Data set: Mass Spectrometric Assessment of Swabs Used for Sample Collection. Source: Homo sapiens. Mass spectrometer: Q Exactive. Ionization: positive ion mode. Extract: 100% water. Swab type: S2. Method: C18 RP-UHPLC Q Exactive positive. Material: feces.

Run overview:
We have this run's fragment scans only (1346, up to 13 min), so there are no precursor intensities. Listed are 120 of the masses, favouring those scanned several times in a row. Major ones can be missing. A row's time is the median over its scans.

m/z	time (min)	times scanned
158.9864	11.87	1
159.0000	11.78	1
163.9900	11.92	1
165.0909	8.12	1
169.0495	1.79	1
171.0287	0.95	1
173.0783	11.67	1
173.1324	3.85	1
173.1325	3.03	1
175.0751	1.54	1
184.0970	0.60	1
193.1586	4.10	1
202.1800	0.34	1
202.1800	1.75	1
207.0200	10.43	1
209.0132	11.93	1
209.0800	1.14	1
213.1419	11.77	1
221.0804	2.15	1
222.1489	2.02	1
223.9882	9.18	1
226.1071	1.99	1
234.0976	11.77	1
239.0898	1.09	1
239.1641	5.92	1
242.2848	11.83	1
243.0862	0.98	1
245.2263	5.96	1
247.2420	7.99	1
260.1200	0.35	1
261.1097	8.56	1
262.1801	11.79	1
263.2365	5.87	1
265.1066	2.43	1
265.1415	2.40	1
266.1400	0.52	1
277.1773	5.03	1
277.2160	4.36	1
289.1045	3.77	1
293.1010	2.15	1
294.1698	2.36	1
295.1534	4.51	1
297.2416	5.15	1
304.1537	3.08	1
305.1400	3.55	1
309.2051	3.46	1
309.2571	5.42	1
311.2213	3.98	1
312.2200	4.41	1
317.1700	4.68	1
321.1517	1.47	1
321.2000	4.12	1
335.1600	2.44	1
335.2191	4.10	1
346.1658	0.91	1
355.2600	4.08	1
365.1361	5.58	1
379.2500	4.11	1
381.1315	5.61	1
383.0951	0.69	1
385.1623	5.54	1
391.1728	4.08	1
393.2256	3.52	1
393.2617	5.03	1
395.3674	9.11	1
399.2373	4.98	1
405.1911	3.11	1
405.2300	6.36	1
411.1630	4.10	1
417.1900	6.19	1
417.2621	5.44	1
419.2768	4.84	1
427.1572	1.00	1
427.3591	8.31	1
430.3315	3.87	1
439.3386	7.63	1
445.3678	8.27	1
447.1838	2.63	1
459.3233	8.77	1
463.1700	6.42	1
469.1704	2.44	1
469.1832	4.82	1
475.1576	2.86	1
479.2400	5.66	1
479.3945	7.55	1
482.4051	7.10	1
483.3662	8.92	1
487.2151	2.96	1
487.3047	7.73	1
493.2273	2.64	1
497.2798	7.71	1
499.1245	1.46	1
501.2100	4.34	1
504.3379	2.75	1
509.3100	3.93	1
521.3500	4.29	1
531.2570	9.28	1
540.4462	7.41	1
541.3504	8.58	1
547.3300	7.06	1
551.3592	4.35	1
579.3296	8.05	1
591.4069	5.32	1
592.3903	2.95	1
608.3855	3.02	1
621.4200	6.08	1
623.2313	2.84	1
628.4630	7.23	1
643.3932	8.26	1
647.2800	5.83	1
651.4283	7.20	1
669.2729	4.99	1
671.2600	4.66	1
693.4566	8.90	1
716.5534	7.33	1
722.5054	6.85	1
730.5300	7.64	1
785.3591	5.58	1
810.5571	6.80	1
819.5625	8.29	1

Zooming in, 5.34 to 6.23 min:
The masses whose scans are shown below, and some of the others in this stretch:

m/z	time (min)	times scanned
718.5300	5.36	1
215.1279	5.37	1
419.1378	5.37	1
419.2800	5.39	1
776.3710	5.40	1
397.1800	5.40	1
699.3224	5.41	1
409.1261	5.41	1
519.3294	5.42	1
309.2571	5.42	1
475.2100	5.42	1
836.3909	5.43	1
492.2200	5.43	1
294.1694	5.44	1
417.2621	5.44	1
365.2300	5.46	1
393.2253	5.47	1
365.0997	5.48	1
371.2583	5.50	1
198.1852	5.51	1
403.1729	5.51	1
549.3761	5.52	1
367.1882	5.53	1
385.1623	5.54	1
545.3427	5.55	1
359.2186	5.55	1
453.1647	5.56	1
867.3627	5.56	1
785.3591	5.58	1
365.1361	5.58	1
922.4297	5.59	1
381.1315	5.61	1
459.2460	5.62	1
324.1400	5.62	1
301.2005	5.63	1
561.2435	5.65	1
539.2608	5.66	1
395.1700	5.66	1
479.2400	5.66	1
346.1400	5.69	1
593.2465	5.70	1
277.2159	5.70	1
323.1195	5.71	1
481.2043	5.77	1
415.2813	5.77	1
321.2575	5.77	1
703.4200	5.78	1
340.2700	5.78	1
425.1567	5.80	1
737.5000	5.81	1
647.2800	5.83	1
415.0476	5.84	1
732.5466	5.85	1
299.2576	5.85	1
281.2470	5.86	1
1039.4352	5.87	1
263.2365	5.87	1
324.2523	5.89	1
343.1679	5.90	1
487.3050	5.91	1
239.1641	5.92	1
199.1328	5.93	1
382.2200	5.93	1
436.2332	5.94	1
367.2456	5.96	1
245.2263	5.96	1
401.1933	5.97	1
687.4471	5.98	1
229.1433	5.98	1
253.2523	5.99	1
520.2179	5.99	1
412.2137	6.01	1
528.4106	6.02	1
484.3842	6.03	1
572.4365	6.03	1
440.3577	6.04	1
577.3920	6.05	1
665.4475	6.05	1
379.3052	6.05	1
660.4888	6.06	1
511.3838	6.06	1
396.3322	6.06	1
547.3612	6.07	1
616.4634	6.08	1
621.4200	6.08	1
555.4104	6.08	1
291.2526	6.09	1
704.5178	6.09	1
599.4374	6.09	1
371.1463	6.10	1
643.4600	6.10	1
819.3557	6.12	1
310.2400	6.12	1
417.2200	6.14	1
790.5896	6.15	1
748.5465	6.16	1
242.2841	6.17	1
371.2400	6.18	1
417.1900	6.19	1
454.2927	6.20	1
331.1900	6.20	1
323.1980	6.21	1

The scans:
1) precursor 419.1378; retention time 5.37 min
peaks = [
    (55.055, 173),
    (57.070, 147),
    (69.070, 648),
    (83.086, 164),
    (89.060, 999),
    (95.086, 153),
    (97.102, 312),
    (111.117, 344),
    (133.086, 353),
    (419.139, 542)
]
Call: Candidate ion formulas, none certain: C19H23N4O5S+, score 0.42; C18H29O7P2+, score 0.17; C14H27O14+, score 0.10. Low-mass fragments fit 133.086 C6H13O3+, 111.117 C8H15+, 97.102 C7H13+, 89.060 C4H9O2+, 69.070 C5H9+. Commonly read as 133.086 (polyethylene glycol unit), 89.060 (polyethylene glycol unit), though other structures fit.

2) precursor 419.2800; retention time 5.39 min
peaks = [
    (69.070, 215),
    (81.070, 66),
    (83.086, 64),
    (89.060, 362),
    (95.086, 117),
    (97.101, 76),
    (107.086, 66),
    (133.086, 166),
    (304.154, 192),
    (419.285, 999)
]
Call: Low-mass fragments fit 133.086 C6H13O3+, 97.101 C7H13+, 95.086 C7H11+, 89.060 C4H9O2+, 69.070 C5H9+. Commonly read as 133.086 (polyethylene glycol unit), 89.060 (polyethylene glycol unit), though other structures fit.

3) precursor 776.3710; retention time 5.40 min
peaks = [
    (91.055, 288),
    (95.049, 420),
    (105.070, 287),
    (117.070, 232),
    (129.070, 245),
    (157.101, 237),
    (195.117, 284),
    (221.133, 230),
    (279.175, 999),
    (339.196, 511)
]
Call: Assigned product ions: 339.196 C22H27O3+, 279.175 C20H23O+, 195.117 C15H15+, 105.070 C8H9+, 95.049 C6H7O+, 91.055 C7H7+. C36H58NO17+; most likely C36H54O17 as [M+NH4]+. No structure assigned.

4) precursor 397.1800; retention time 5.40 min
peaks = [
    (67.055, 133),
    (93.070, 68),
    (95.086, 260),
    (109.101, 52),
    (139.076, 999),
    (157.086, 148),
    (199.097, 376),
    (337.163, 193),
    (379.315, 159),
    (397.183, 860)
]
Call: Low-mass fragments fit 157.086 C8H13O3+, 109.101 C8H13+, 95.086 C7H11+, 93.070 C7H9+, 67.055 C5H7+.

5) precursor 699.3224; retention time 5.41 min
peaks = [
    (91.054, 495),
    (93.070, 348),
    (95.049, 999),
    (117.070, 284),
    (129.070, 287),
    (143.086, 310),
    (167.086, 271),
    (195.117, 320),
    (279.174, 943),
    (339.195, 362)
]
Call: Assigned product ions: 279.174 C20H23O+, 95.049 C6H7O+. Tentative composition C34H51O15+.

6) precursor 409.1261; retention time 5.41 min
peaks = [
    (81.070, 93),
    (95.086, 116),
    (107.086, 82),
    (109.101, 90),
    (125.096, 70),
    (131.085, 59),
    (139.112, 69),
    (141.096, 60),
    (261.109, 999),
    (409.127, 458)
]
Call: Candidate ion formulas, none certain: C21H22NaO7+, score 0.15. Low-mass fragments fit 125.096 C8H13O+, 109.101 C8H13+, 107.086 C8H11+, 95.086 C7H11+, 81.070 C6H9+.

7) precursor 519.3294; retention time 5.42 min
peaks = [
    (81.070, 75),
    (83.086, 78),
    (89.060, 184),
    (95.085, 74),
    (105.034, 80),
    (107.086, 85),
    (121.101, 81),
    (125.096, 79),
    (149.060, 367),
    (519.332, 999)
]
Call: Candidate ion formulas, none certain: C30H47O7+, score 0.14. Low-mass fragments fit 125.096 C8H13O+, 121.101 C9H13+, 107.086 C8H11+, 89.060 C4H9O2+, 83.086 C6H11+. Commonly read as 89.060 (polyethylene glycol unit), though other structures fit.

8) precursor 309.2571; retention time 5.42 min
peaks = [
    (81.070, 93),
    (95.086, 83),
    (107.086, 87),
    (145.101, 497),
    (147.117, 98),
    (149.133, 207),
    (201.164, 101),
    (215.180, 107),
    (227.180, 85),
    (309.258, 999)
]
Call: Candidate ion formulas, none certain: C23H33+, score 0.82. Under C23H33+: fragments: 215.180 C16H23+, 201.164 C15H21+, 149.133 C11H17+, 147.117 C11H15+, 145.101 C11H13+, 81.070 C6H9+.

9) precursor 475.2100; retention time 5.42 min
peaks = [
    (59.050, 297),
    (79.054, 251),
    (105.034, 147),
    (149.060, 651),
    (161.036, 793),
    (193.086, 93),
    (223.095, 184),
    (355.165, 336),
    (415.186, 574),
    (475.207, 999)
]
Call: Low-mass fragments fit 79.054 C6H7+, 59.050 C3H7O+.

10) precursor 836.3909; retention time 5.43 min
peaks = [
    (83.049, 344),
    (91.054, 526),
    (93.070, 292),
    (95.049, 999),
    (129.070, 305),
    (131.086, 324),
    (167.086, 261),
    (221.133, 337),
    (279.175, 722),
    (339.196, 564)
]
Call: Low-mass fragments fit 131.086 C10H11+, 129.070 C10H9+, 95.049 C6H7O+, 91.054 C7H7+, 83.049 C5H7O+. Commonly read as 91.054 (benzyl or tropylium), though other structures fit.

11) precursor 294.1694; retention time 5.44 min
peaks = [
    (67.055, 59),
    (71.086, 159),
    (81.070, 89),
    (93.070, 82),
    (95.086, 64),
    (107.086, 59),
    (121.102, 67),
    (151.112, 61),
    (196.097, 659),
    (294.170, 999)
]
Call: Assigned product ions: 196.097 C10H14NO3+, 81.070 C6H9+, 71.086 C5H11+. Tentative composition C16H24NO4+.

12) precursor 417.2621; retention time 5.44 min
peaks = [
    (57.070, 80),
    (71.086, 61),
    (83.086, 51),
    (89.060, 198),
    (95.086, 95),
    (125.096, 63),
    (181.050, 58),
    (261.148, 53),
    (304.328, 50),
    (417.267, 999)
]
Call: Candidate ion formulas, none certain: C25H37O5+, score 0.41. Low-mass fragments fit 125.096 C8H13O+, 95.086 C7H11+, 89.060 C4H9O2+, 71.086 C5H11+, 57.070 C4H9+. Commonly read as 89.060 (polyethylene glycol unit), though other structures fit.

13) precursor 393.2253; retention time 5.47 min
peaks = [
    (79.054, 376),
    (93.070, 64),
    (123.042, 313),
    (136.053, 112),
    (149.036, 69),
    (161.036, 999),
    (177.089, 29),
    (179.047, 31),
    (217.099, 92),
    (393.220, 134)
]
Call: Low-mass fragments fit 93.070 C7H9+, 79.054 C6H7+.

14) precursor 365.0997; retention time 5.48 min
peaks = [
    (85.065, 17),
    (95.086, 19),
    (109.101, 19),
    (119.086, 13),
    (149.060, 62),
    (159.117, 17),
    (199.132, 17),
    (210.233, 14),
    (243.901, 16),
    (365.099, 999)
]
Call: Candidate ion formulas, none certain: C14H22O9P+, score 0.73; C16H22KO7+, score 0.13. Top candidate: [M+H]+ of C14H21O9P. Under C14H22O9P+: fragments: 159.117 C12H15+, 149.060 C9H9O2+, 109.101 C8H13+, 95.086 C7H11+.

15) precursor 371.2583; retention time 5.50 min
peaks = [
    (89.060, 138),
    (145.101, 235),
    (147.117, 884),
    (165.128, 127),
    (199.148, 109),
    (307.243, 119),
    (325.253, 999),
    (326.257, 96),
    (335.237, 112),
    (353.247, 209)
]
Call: Peaks explained: 325.253 C23H33O+, 147.117 C11H15+, 145.101 C11H13+. The ion is C24H35O3+.

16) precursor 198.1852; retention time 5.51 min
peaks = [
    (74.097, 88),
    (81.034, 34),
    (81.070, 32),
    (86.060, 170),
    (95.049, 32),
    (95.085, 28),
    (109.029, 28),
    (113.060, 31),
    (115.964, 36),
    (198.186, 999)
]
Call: Peaks explained: 86.060 C4H8NO+, 81.034 C5H5O+, 74.097 C4H12N+. The ion is C12H24NO+.

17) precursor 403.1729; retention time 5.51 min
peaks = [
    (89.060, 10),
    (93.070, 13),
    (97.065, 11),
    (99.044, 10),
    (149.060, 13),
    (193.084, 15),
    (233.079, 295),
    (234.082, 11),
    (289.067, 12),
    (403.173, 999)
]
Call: Fragments: 233.079 C11H14NaO4+, 193.084 C9H14NaO3+. C20H28NaO7+; most likely C20H28O7 as [M+Na]+. No structure assigned.

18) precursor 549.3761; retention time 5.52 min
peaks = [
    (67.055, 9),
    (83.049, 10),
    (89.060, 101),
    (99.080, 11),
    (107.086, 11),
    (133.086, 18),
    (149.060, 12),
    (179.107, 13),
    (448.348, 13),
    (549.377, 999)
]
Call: Candidate ion formulas, none certain: C30H54NaO7+, score 0.53. Top candidate: [M+Na]+ of C30H54O7. Under C30H54NaO7+: assigned product ions: 179.107 C11H15O2+, 149.060 C9H9O2+.

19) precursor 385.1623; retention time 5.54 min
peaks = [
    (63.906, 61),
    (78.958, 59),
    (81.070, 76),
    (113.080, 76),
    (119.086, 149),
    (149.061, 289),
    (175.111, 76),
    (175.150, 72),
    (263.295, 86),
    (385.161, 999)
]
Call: Peaks explained: 175.111 C12H15O+, 149.061 C9H9O2+, 119.086 C9H11+. Tentative composition C20H26NaO6+.

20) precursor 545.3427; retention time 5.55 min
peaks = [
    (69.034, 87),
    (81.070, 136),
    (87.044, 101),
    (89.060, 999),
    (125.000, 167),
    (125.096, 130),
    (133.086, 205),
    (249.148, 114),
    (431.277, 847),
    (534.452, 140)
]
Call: Candidate ion formulas, none certain: C27H49N2O9+, score 0.41; C30H50NaO7+, score 0.19. Low-mass fragments fit 133.086 C6H13O3+, 89.060 C4H9O2+, 87.044 C4H7O2+, 81.070 C6H9+, 69.034 C4H5O+. Commonly read as 133.086 (polyethylene glycol unit), 89.060 (polyethylene glycol unit), though other structures fit.

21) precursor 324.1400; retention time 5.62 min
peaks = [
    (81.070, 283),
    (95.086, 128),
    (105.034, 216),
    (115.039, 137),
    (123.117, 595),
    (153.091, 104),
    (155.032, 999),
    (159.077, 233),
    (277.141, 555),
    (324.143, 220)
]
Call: Fragments: 155.032 C5H8NaO4+, 123.117 C9H15+, 115.039 C5H7O3+, 105.034 C7H5O+, 95.086 C7H11+, 81.070 C6H9+. C14H23NNaO6+; most likely C14H23NO6 as [M+Na]+. No structure assigned. Class: Fatty Acyls.

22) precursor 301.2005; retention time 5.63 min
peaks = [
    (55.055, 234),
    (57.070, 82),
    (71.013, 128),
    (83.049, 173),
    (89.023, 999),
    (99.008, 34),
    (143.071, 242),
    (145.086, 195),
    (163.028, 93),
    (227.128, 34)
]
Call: Assigned product ions: 143.071 C7H11O3+, 89.023 C3H5O3+, 55.055 C4H7+. The ion is C16H29O5+.
Chance of each structure for C16H28O5 [M+H]+:
- C=C(C)COC(CC(=O)OCCCC)C(=O)OCCCC (in silico) 0.07
- C=CCCOC(CC(=O)OCCCC)C(=O)OCCCC (in silico) 0.03
- not listed 0.90

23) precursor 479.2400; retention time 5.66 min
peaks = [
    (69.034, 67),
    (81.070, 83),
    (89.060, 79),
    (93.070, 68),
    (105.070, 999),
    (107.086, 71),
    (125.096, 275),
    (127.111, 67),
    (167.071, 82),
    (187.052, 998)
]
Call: Candidate ion formulas, none certain: C22H40O9P+, score 0.65; C27H36NaO6+, score 0.26. Top candidate: [M+H]+ of C22H39O9P. Low-mass fragments fit 167.071 C9H11O3+, 125.096 C8H13O+, 105.070 C8H9+, 89.060 C4H9O2+, 81.070 C6H9+.

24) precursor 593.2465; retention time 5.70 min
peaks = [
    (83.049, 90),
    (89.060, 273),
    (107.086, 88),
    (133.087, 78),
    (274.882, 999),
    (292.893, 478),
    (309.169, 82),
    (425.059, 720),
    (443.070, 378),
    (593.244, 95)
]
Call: Low-mass fragments fit 133.087 C6H13O3+, 107.086 C8H11+, 89.060 C4H9O2+, 83.049 C5H7O+. Commonly read as 89.060 (polyethylene glycol unit), though other structures fit.

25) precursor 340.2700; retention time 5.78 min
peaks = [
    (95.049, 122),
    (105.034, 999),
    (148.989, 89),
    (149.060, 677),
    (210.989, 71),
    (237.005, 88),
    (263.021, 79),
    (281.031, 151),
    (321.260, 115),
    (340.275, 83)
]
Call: Low-mass fragments fit 95.049 C6H7O+.

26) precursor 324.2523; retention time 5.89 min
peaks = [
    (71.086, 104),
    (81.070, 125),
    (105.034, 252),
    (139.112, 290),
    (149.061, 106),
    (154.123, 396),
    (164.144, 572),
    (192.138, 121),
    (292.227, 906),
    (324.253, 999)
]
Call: Assigned ions: 292.227 C18H30NO2+, 164.144 C11H18N+. Tentative composition C19H34NO3+.
Chance of each structure for C19H33NO3 [M+H]+:
- CCC(CC)(OC)C1CCCN1C1=CC(=O)OC(C(C)C)C1C 0.05
- not listed 0.95

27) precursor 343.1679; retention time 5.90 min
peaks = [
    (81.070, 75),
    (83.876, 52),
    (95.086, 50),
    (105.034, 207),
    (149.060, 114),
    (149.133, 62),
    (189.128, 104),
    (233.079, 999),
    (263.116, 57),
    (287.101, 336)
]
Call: Low-mass fragments fit 149.133 C11H17+, 81.070 C6H9+.

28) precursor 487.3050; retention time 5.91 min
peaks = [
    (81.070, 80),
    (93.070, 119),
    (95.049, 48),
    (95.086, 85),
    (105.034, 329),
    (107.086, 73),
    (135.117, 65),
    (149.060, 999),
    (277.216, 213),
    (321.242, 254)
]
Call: Tentative composition C29H43O6+.

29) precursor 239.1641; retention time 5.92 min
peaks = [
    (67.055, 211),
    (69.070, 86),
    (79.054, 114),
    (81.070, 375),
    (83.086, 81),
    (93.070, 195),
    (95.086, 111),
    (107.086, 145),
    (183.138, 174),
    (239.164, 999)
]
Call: Fragment formulas: 183.138 C11H19O2+, 93.070 C7H9+, 81.070 C6H9+, 67.055 C5H7+. The ion is C14H23O3+.

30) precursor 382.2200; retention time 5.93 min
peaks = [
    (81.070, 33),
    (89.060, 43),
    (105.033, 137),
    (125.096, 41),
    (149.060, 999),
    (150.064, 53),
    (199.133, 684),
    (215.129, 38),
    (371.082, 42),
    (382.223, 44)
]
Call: Candidate ion formulas, none certain: C18H33NNaO6+, score 0.18.

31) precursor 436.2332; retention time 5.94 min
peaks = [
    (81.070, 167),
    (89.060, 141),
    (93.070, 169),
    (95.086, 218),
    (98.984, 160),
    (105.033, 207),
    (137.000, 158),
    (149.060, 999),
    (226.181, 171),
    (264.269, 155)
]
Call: Low-mass fragments fit 95.086 C7H11+, 93.070 C7H9+, 89.060 C4H9O2+, 81.070 C6H9+.

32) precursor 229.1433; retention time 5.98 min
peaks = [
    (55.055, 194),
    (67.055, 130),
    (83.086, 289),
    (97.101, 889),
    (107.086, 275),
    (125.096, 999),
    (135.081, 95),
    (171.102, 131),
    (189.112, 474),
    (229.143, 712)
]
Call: Assigned product ions: 189.112 C9H17O4+, 125.096 C8H13O+, 107.086 C8H11+, 97.101 C7H13+, 83.086 C6H11+, 55.055 C4H7+. The ion is C12H21O4+.
Chance of each structure for C12H20O4 [M+H]+:
- 1,5-dioxacyclotetradecane-6,14-dione, O=C1CCCCCCCC(=O)OCCCO1 0.38
- 2-methyl-1,4-dioxacyclotridecane-5,13-dione, CC1COC(=O)CCCCCCCC(=O)O1 0.12
- not listed 0.50

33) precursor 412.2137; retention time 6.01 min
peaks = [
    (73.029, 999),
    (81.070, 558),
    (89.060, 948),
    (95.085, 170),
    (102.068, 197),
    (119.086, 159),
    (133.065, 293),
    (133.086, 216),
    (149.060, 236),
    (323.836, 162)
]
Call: Candidate ion formulas, none certain: C21H34NO5S+, score 0.26. Low-mass fragments fit 133.086 C6H13O3+, 95.085 C7H11+, 89.060 C4H9O2+, 81.070 C6H9+, 73.029 C3H5O2+. Commonly read as 133.086 (polyethylene glycol unit), 89.060 (polyethylene glycol unit), though other structures fit.

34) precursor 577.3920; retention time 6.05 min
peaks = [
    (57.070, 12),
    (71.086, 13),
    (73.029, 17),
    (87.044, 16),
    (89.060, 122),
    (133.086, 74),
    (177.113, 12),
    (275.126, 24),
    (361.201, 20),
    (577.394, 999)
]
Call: C28H58NaO10+; most likely C28H58O10 as [M+Na]+. No structure assigned. This ion alone may not settle the call.

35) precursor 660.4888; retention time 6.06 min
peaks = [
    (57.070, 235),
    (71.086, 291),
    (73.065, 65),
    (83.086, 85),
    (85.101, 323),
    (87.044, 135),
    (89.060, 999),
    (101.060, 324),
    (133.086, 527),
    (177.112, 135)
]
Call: Fragments: 133.086 C6H13O3+, 101.060 C5H9O2+, 89.060 C4H9O2+. [M+NH4]+ of C32H66O12; a weak lead is CCCCCCCCCCOCCOCCOCCOCCOCCOCCOCCOCCOCCOCCOCCO or something close to it. Class: Organooxygen compounds.

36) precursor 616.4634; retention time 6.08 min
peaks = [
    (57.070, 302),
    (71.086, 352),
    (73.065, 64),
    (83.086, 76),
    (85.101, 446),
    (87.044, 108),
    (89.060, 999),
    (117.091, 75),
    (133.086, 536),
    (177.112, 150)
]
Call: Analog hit: Polidocanol | CCCCCCCCCCCCOCCOCCOCCOCCOCCOCCOCCOCCOCCO | [M+NH4]+ | delta +15.9949 | +O. Formula C30H62O11, [M+NH4]+. Likely change: an extra oxygen (hydroxylated or oxidized form). The link is tentative.

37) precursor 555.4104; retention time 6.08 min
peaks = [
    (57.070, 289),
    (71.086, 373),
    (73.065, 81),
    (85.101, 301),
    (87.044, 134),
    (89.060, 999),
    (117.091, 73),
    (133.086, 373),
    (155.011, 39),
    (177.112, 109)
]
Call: Appears at about the same time as scan 34, and together they fit one molecule, C28H58O10, as [M+Na]+ there and [M+H]+ here. Assigned product ions: 89.060 C4H9O2+, 71.086 C5H11+. [M+H]+ of C28H58O10; a weak lead is CCCCCCCCCCOCCOCCOCCOCCOCCOCCOCCOCCOCCO or something close to it. Class: Organooxygen compounds.

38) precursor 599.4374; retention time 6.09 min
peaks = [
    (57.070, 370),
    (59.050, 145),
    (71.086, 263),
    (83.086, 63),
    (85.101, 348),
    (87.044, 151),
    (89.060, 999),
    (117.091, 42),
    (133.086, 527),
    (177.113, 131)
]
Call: Appears at about the same time as scan 36, and the two masses fit one molecule, C30H62O11, as [M+NH4]+ there and [M+H]+ here. Peaks explained: 133.086 C6H13O3+, 89.060 C4H9O2+, 85.101 C6H13+, 57.070 C4H9+. [M+H]+ of C30H62O11; a weak lead is CCCCCCCCCCOCCOCCOCCOCCOCCOCCOCCOCCOCCOCCO or something close to it. Class: Organooxygen compounds.

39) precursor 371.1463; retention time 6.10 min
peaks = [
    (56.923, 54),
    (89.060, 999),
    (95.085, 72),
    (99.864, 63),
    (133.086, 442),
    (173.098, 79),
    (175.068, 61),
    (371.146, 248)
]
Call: Assigned product ions: 133.086 C6H13O3+, 89.060 C4H9O2+. Tentative composition C19H24NaO6+.

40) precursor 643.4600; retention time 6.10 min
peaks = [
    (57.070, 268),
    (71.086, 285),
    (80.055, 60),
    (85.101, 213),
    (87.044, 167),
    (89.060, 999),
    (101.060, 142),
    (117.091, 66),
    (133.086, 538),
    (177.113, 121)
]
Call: Elutes with scan 35, and the two masses fit one molecule, C32H66O12, as [M+NH4]+ there and [M+H]+ here. That would make the ion C32H67O12+.
Chance of each structure for C32H66O12 [M+H]+:
- CCCCCCCCCCOCCOCCOCCOCCOCCOCCOCCOCCOCCOCCOCCO 0.49
- not listed 0.51

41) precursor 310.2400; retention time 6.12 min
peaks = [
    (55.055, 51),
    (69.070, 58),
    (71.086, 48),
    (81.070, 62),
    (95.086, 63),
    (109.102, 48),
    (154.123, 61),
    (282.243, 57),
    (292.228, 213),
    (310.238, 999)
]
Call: Low-mass fragments fit 154.123 C9H16NO+, 95.086 C7H11+, 81.070 C6H9+, 69.070 C5H9+, 55.055 C4H7+.

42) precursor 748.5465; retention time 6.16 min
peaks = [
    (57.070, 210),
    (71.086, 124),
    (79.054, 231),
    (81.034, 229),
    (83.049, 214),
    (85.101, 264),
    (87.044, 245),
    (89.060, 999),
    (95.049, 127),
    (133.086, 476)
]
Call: Fragments: 133.086 C6H13O3+, 89.060 C4H9O2+, 87.044 C4H7O2+, 85.101 C6H13+. [M+NH4]+ of C36H74O14; a weak lead is CCCCCCCCCCOCCOCCOCCOCCOCCOCCOCCOCCOCCOCCOCCOCCOCCO or something close to it.
Chance of each structure for C36H74O14 [M+NH4]+:
- CCCCCCCCCCOCCOCCOCCOCCOCCOCCOCCOCCOCCOCCOCCOCCOCCO 0.43
- not listed 0.57

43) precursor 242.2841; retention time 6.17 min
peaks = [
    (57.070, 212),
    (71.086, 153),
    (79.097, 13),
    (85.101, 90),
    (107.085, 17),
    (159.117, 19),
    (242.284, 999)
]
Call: Fragment formulas: 71.086 C5H11+, 57.070 C4H9+. The ion is C16H36N+. Class: Organonitrogen compounds.

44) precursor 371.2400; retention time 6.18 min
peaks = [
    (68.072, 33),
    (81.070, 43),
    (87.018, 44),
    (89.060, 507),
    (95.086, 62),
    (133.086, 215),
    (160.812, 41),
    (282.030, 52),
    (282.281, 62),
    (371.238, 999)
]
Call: Low-mass fragments fit 133.086 C6H13O3+, 95.086 C7H11+, 89.060 C4H9O2+, 81.070 C6H9+. Commonly read as 133.086 (polyethylene glycol unit), 89.060 (polyethylene glycol unit), though other structures fit.

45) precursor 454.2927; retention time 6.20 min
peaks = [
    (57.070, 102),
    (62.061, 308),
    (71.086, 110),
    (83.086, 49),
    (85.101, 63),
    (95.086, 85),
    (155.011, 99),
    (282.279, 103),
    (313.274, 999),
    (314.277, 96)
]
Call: Fragment formulas: 313.274 C19H37O3+, 282.279 C18H36NO+, 71.086 C5H11+, 62.061 C2H8NO+. Lipid: LPE 16:0 (C21H44NO7P, [M+H]+).

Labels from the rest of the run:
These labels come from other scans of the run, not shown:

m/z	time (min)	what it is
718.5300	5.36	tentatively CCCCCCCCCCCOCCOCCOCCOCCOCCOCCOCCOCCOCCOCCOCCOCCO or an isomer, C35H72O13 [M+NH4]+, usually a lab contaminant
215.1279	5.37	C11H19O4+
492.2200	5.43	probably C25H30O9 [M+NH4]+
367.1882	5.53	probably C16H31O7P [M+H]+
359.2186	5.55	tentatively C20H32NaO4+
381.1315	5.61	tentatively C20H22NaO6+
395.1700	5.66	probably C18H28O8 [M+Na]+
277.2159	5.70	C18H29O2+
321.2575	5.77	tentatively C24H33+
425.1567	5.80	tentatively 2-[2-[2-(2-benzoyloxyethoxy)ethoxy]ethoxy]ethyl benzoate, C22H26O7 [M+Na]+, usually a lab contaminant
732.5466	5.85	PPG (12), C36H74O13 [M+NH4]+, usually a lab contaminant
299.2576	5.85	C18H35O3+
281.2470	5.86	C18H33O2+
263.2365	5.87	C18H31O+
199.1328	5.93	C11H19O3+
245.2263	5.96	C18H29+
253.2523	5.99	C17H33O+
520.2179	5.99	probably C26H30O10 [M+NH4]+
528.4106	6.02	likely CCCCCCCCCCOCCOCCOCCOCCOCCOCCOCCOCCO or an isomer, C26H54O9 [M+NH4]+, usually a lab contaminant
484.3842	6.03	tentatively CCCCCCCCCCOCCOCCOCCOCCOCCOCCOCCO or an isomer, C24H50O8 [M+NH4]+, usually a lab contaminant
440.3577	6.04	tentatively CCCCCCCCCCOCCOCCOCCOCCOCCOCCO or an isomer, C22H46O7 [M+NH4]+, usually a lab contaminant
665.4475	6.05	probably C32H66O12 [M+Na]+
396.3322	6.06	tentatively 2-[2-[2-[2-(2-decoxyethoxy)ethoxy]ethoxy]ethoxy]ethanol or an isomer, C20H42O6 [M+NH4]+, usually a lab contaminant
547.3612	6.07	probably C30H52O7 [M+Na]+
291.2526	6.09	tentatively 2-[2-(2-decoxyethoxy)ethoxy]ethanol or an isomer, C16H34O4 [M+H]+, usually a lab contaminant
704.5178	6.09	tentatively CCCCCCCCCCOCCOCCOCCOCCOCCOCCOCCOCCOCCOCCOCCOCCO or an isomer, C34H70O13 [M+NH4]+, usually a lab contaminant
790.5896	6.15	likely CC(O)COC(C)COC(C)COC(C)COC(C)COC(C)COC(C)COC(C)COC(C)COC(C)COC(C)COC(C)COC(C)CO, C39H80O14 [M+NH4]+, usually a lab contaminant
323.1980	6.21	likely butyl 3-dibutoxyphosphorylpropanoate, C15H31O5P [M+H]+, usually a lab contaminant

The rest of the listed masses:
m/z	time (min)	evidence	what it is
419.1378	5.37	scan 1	unassigned
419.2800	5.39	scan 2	unassigned
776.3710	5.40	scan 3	probably C36H54O17 [M+NH4]+
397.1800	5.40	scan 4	unassigned
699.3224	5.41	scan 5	tentatively C34H51O15+
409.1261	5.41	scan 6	unassigned
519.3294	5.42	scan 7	unassigned
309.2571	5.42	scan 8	unassigned
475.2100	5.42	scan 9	unassigned
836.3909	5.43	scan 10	unassigned
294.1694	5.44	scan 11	tentatively C16H24NO4+
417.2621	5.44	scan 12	unassigned
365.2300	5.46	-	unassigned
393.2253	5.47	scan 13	unassigned
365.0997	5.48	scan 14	unassigned
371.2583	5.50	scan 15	C24H35O3+
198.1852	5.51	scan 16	C12H24NO+
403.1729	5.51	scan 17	probably C20H28O7 [M+Na]+
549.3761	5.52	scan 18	unassigned
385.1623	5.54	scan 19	tentatively C20H26NaO6+
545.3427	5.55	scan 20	unassigned
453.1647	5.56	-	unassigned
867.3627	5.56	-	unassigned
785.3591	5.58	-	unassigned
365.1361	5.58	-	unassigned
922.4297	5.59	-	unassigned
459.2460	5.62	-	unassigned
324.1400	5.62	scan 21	probably C14H23NO6 [M+Na]+
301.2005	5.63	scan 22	C16H29O5+
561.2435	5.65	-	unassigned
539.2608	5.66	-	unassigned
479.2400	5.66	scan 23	unassigned
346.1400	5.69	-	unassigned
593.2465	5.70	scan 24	unassigned
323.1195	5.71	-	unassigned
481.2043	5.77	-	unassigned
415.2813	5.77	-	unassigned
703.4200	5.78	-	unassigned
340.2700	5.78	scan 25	unassigned
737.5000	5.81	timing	probably [M+Na]+ of the molecule that gives 732.5466 (PPG (12)), usually a lab contaminant
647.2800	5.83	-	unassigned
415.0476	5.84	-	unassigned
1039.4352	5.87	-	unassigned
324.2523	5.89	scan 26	tentatively C19H34NO3+
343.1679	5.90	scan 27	unassigned
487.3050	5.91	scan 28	tentatively C29H43O6+
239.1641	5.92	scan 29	C14H23O3+
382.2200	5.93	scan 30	unassigned
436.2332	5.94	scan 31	unassigned
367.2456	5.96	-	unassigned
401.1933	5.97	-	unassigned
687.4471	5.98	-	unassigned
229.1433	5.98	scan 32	C12H21O4+
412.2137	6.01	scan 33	unassigned
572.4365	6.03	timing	probably [M+NH4]+ of the molecule that gives 555.4104 (tentatively CCCCCCCCCCOCCOCCOCCOCCOCCOCCOCCOCCOCCO or an isomer), usually a lab contaminant
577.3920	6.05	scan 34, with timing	probably [M+Na]+ of the molecule that gives 555.4104 (tentatively CCCCCCCCCCOCCOCCOCCOCCOCCOCCOCCOCCOCCO or an isomer), usually a lab contaminant
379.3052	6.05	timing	probably [M+H]+ of the molecule that gives 396.3322 (C20H42O6), usually a lab contaminant
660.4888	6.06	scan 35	tentatively CCCCCCCCCCOCCOCCOCCOCCOCCOCCOCCOCCOCCOCCOCCO or an isomer, C32H66O12 [M+NH4]+, usually a lab contaminant
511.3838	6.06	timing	probably [M+H]+ of the molecule that gives 528.4106 (likely CCCCCCCCCCOCCOCCOCCOCCOCCOCCOCCOCCO or an isomer), usually a lab contaminant
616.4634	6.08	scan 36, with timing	probably [M+NH4]+ of the molecule that gives 599.4374 (tentatively CCCCCCCCCCOCCOCCOCCOCCOCCOCCOCCOCCOCCOCCO or an isomer), usually a lab contaminant
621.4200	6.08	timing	probably [M+Na]+ of the molecule that gives 599.4374 (tentatively CCCCCCCCCCOCCOCCOCCOCCOCCOCCOCCOCCOCCOCCO or an isomer), usually a lab contaminant
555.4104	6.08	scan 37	tentatively CCCCCCCCCCOCCOCCOCCOCCOCCOCCOCCOCCOCCO or an isomer, C28H58O10 [M+H]+, usually a lab contaminant
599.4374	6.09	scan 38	tentatively CCCCCCCCCCOCCOCCOCCOCCOCCOCCOCCOCCOCCOCCO or an isomer, C30H62O11 [M+H]+, usually a lab contaminant
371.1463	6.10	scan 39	tentatively C19H24NaO6+
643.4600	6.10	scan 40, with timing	probably [M+H]+ of the molecule that gives 660.4888 (tentatively CCCCCCCCCCOCCOCCOCCOCCOCCOCCOCCOCCOCCOCCOCCO or an isomer), usually a lab contaminant
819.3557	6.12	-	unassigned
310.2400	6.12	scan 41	unassigned
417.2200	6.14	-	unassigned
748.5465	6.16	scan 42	tentatively CCCCCCCCCCOCCOCCOCCOCCOCCOCCOCCOCCOCCOCCOCCOCCOCCO or an isomer, C36H74O14 [M+NH4]+, usually a lab contaminant
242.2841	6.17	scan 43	C16H36N+
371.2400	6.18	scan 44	unassigned
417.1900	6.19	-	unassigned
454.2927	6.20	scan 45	LPE 16:0, C21H44NO7P [M+H]+
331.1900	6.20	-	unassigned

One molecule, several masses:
- At 5.85 min, 2 masses probably come from one molecule, PPG (12) (C36H74O13), usually a lab contaminant: 732.5466 [M+NH4]+ and 737.5000 [M+Na]+.
- At 6.02 min, 2 masses probably come from one molecule, likely CCCCCCCCCCOCCOCCOCCOCCOCCOCCOCCOCCO or an isomer (C26H54O9), usually a lab contaminant: 528.4106 [M+NH4]+ and 511.3838 [M+H]+.
- At 6.06 min, 2 masses probably come from one molecule, tentatively CCCCCCCCCCOCCOCCOCCOCCOCCOCCOCCOCCOCCOCCOCCO or an isomer (C32H66O12), usually a lab contaminant: 660.4888 [M+NH4]+ and 643.4600 [M+H]+.
- At 6.06 min, 2 masses probably come from one molecule, tentatively 2-[2-[2-[2-(2-decoxyethoxy)ethoxy]ethoxy]ethoxy]ethanol or an isomer (C20H42O6), usually a lab contaminant: 396.3322 [M+NH4]+ and 379.3052 [M+H]+.
- At 6.08 min, 3 masses probably come from one molecule, tentatively CCCCCCCCCCOCCOCCOCCOCCOCCOCCOCCOCCOCCO or an isomer (C28H58O10), usually a lab contaminant: 555.4104 [M+H]+, 577.3920 [M+Na]+ and 572.4365 [M+NH4]+.
- At 6.09 min, 3 masses probably come from one molecule, tentatively CCCCCCCCCCOCCOCCOCCOCCOCCOCCOCCOCCOCCOCCO or an isomer (C30H62O11), usually a lab contaminant: 599.4374 [M+H]+, 621.4200 [M+Na]+ and 616.4634 [M+NH4]+.